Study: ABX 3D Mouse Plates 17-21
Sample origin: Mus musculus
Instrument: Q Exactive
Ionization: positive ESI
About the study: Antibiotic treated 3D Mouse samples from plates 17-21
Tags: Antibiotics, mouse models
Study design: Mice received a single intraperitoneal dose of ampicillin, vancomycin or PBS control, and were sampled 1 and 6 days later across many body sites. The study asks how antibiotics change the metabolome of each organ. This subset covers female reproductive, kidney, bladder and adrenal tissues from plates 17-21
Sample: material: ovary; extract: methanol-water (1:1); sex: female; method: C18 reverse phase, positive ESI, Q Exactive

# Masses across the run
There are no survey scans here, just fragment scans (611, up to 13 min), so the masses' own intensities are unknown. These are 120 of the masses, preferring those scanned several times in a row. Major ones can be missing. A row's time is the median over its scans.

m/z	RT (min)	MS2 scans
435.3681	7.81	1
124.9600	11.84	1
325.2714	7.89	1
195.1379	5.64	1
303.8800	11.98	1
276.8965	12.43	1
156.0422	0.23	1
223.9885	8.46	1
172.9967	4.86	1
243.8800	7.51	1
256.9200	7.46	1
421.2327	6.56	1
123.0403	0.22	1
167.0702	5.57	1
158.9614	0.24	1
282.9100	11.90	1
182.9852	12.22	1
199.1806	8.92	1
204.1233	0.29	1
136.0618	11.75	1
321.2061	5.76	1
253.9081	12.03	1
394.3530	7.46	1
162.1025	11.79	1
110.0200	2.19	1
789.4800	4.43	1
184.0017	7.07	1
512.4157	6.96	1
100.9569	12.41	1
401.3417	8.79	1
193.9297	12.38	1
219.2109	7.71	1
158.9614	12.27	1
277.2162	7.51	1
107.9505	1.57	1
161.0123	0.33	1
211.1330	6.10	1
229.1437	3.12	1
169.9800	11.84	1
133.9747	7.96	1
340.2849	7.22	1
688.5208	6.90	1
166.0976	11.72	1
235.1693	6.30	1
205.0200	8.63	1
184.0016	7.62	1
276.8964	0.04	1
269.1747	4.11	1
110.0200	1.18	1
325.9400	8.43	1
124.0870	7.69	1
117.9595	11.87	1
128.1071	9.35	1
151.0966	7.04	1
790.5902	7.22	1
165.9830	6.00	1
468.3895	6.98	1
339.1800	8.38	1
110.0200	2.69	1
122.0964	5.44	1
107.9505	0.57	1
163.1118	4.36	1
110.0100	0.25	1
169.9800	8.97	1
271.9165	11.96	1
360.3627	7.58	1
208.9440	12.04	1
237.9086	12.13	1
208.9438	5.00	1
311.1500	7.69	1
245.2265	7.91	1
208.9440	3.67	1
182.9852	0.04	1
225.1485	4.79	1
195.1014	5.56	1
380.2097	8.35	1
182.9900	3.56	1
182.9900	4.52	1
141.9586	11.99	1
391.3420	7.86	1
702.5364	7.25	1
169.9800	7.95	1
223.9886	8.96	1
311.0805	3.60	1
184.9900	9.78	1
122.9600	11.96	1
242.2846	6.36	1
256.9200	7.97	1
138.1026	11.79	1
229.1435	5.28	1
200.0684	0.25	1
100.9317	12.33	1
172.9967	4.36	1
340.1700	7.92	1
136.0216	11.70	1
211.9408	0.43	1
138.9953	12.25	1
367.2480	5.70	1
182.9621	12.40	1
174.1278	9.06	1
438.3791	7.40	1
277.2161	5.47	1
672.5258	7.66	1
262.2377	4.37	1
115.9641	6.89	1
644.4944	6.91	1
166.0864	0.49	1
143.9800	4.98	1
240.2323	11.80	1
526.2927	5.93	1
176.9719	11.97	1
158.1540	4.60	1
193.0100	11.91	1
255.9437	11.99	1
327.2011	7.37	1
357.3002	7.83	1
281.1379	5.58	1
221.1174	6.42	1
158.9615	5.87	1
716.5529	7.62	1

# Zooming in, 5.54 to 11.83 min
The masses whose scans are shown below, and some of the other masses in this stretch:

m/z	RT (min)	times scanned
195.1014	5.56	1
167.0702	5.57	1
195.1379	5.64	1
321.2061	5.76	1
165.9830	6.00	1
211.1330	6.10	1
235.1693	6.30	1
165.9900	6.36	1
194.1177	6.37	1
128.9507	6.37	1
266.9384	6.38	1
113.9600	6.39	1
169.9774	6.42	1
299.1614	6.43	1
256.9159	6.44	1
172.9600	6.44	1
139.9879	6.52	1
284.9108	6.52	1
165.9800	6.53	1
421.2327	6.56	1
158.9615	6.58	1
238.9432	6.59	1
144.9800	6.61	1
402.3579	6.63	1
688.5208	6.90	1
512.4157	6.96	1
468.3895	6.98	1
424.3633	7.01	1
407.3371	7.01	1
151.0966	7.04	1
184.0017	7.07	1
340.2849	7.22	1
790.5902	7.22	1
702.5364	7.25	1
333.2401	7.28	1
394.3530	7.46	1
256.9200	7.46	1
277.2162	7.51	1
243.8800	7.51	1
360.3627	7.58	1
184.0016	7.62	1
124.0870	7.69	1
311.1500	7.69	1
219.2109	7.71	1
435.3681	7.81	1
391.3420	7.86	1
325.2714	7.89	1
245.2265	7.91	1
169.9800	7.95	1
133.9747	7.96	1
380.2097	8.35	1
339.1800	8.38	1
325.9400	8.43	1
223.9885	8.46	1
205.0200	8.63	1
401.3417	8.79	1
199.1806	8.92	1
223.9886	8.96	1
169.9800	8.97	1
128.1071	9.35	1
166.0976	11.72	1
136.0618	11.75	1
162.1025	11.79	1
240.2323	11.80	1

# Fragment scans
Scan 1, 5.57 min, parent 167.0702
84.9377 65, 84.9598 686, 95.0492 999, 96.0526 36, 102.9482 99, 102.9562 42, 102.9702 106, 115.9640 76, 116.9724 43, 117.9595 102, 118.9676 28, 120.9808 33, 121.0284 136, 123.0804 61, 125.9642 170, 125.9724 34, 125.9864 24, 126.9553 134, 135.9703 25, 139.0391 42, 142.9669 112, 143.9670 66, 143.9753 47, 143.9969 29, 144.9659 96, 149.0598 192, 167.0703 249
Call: Composition C9H11O3+; not identified further. Likely class: Benzene and substituted derivatives. May be an in-source fragment.
Peaks: 167.0703 = C9H11O3+ (precursor); 149.0598 = C9H9O2+ loss of H2O; 139.0391 = C7H7O3+ loss of C2H4; 123.0804 = C8H11O+ loss of CO2; 121.0284 = C7H5O2+ loss of C2H6O; 95.0492 = C6H7O+ loss of C3H4O2

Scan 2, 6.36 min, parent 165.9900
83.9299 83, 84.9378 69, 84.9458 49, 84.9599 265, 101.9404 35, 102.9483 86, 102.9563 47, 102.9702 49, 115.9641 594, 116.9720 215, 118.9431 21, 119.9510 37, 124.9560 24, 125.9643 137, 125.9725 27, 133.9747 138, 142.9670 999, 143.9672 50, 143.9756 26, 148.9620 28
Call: Likely inorganic or metal-containing ion.

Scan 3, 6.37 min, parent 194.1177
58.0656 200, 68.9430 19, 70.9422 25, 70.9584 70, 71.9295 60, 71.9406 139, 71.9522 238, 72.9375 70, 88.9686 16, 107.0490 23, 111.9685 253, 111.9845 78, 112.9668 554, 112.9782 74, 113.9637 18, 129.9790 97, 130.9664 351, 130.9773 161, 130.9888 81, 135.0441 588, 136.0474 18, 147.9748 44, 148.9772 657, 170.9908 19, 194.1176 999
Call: Composition C11H16NO2+; not identified further. Some main peaks are unassigned, so the spectrum may be mixed.

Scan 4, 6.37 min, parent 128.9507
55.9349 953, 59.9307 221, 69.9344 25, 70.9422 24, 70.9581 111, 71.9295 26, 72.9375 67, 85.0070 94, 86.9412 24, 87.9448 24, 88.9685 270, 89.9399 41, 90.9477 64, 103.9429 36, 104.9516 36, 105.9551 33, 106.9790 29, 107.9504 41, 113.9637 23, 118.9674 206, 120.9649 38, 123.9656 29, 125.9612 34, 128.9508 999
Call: Likely inorganic or metal-containing ion.

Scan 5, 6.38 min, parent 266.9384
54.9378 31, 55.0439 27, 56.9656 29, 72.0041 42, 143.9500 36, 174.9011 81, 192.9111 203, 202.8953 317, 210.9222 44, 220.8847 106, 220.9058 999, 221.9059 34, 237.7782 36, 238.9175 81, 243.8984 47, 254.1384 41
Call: Likely inorganic or metal-containing ion.

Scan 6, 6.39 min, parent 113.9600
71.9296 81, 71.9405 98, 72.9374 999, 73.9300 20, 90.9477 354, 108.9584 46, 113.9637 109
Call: Likely inorganic or metal-containing ion.

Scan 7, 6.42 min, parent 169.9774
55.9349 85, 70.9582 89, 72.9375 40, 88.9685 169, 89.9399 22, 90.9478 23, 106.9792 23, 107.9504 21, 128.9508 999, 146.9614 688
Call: Likely inorganic or metal-containing ion.

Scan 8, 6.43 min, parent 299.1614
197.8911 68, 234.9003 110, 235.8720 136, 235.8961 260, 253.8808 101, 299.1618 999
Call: Tentative composition C12H28O6P+. This scan alone may not settle the call.

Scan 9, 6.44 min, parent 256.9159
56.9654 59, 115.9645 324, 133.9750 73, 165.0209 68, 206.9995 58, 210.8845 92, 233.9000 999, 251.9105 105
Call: Likely inorganic or metal-containing ion.

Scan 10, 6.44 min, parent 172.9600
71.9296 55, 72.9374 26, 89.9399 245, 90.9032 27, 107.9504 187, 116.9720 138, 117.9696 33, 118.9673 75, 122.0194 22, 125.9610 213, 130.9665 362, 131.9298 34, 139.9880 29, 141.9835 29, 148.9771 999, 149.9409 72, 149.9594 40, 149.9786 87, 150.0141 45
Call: Likely inorganic or metal-containing ion.

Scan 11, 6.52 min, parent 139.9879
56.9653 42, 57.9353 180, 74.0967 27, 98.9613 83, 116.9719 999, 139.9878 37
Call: Likely inorganic or metal-containing ion. This scan alone may not settle the call.

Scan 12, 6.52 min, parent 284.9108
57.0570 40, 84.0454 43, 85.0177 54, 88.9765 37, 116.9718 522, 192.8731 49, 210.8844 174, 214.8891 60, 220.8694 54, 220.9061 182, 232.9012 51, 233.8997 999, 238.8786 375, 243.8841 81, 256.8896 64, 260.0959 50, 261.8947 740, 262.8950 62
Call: Likely inorganic or metal-containing ion.

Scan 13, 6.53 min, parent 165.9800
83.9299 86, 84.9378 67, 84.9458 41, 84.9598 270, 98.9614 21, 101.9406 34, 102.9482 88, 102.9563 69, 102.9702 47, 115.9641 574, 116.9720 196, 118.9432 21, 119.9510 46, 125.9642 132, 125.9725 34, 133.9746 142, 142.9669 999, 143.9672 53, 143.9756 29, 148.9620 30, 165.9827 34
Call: Likely inorganic or metal-containing ion.

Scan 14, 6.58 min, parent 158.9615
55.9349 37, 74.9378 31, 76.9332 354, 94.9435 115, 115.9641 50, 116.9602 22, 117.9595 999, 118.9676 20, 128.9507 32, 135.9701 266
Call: Likely salt cluster ion.

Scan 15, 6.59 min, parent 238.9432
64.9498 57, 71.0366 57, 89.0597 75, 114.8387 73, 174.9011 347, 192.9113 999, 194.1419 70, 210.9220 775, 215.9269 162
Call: Likely inorganic or metal-containing ion.

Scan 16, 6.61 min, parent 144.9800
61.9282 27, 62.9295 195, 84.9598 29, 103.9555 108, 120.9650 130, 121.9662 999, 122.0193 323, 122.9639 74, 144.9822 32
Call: Likely inorganic or metal-containing ion.

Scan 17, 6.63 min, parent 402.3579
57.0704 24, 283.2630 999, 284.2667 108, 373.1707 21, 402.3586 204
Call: Composition C23H48NO4+; not identified further.
Peaks: 402.3586 = C23H48NO4+ (precursor); 283.2630 = C18H35O2+

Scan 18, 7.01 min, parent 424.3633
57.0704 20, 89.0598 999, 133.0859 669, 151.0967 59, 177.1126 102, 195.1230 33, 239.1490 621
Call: [M+NH4]+ of C22H46O6; probably Laureth-5, CCCCCCCCCCCCOCCOCCOCCOCCOCCO or a near isomer. Likely class: Organooxygen compounds.
Peaks: 239.1490 = C10H23O6+; 151.0967 = C6H15O4+
Ranked candidates for C22H46O6 [M+NH4]+: Laureth-5, CCCCCCCCCCCCOCCOCCOCCOCCOCCO 0.49; CCCCCCCCCCC(C)OCCOCCOCCOCCOCCO 0.17; CCCCCCCCCC(CC)OCCOCCOCCOCCOCCO 0.09; CCCCCCCC(CCCC)OCCOCCOCCOCCOCCO 0.04; none of these 0.21

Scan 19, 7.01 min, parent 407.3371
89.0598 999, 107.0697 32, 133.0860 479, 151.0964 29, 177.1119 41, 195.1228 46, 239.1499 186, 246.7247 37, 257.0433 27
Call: Appears at about the same time as scan 18, and the two masses fit one molecule, C22H46O6, as [M+NH4]+ there and [M+H]+ here. C22H46O6, [M+H]+: Laureth-5 or an isomer (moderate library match). CCCCCCCCCCCCOCCOCCOCCOCCOCCO Chain, branch and double-bond positions are not determined. Compound class: Organic oxygen compounds > Organooxygen compounds.
Peaks: 239.1499 = C10H23O6+; 195.1228 = C8H19O5+; 151.0964 = C6H15O4+

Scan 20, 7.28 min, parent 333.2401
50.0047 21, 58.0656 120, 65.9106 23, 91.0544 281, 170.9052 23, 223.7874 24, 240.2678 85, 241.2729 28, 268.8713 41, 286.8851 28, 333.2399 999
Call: Composition C19H34NaO3+; not identified further. Another ion of the same compound would help confirm this.
Peaks: 333.2399 = C19H34NaO3+ (precursor); 91.0544 = C7H7+

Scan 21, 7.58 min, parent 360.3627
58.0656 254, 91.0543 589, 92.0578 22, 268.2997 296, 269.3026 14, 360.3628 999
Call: Composition C25H46N+; not identified further. Likely class: Benzene and substituted derivatives.
Peaks: 360.3628 = C25H46N+ (precursor); 268.2997 = C18H38N+ loss of C7H8; 91.0543 = C7H7+; 58.0656 = C3H8N+

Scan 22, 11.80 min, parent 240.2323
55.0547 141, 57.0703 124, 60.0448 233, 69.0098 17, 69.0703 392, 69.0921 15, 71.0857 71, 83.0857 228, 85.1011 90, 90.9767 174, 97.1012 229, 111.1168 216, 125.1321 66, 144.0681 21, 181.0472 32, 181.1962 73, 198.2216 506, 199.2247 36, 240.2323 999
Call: Composition C15H30NO+; not identified further.
Peaks: 240.2323 = C15H30NO+ (precursor); 198.2216 = C13H28N+ loss of C2H2O; 125.1321 = C9H17+; 111.1168 = C8H15+; 97.1012 = C7H13+; 85.1011 = C6H13+; 83.0857 = C6H11+; 71.0857 = C5H11+; 69.0703 = C5H9+; 60.0448 = C2H6NO+; 57.0703 = C4H9+; 55.0547 = C4H7+

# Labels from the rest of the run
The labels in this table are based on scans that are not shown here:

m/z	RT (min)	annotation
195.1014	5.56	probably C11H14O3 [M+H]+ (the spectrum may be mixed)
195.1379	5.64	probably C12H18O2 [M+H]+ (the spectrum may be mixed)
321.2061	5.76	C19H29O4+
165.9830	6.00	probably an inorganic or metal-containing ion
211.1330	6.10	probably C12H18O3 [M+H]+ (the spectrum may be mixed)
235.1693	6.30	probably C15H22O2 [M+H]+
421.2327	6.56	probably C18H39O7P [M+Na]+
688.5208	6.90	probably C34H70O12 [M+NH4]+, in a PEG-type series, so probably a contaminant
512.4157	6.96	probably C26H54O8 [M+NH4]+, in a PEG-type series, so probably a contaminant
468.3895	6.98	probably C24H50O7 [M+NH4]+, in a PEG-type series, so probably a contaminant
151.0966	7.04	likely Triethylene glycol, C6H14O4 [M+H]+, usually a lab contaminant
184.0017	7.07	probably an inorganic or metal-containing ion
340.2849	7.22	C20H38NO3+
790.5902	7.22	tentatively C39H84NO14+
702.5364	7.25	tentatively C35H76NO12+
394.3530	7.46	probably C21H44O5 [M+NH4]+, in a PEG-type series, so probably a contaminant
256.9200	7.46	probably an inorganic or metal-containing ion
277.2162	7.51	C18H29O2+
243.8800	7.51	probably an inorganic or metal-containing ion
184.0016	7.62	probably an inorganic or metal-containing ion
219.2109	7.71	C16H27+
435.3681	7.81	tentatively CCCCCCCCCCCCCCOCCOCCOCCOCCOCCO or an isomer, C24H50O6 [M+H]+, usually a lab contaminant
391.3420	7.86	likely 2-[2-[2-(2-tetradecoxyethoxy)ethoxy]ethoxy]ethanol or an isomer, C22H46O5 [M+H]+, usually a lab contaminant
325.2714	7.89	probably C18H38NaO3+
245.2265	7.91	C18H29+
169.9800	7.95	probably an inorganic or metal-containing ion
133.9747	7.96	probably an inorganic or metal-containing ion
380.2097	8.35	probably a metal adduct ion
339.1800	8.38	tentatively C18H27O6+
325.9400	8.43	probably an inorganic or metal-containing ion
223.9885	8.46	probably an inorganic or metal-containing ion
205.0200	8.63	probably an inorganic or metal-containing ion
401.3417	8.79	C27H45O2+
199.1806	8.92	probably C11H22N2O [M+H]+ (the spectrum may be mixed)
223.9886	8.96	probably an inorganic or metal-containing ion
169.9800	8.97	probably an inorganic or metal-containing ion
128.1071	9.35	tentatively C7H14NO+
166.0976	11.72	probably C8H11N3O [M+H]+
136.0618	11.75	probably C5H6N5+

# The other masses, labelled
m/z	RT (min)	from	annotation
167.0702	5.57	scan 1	C9H11O3+
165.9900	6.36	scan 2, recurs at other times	probably an inorganic or metal-containing ion (perhaps background, or a peak's tail)
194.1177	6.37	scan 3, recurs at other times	probably C11H16NO2+ (the spectrum may be mixed) (perhaps background, or a peak's tail)
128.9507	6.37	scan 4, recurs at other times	probably an inorganic or metal-containing ion (perhaps background, or a peak's tail)
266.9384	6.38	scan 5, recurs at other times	probably an inorganic or metal-containing ion (perhaps background, or a peak's tail)
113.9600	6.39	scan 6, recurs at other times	probably an inorganic or metal-containing ion (perhaps background, or a peak's tail)
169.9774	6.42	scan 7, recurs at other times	probably an inorganic or metal-containing ion (perhaps background, or a peak's tail)
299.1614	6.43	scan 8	tentatively C12H28O6P+
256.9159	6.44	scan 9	probably an inorganic or metal-containing ion
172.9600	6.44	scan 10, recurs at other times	probably an inorganic or metal-containing ion (perhaps background, or a peak's tail)
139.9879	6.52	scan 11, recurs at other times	probably an inorganic or metal-containing ion (perhaps background, or a peak's tail)
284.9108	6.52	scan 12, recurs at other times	probably an inorganic or metal-containing ion (perhaps background, or a peak's tail)
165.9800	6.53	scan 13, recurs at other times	probably an inorganic or metal-containing ion (perhaps background, or a peak's tail)
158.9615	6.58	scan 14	probably a salt cluster ion
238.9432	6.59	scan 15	probably an inorganic or metal-containing ion
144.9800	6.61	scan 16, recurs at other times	probably an inorganic or metal-containing ion (perhaps background, or a peak's tail)
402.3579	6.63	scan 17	C23H48NO4+
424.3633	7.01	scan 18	likely Laureth-5 or an isomer, C22H46O6 [M+NH4]+, usually a lab contaminant
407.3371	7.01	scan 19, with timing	probably [M+H]+ of the molecule that gives 424.3633 (likely Laureth-5 or an isomer), usually a lab contaminant
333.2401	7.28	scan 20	probably C19H34NaO3+
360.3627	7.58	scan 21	C25H46N+
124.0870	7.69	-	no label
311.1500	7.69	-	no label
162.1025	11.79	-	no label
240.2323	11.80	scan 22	C15H30NO+

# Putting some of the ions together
- At 7.01 min, 2 masses probably come from one molecule, likely Laureth-5 or an isomer (C22H46O6), usually a lab contaminant: 424.3633 [M+NH4]+ and 407.3371 [M+H]+.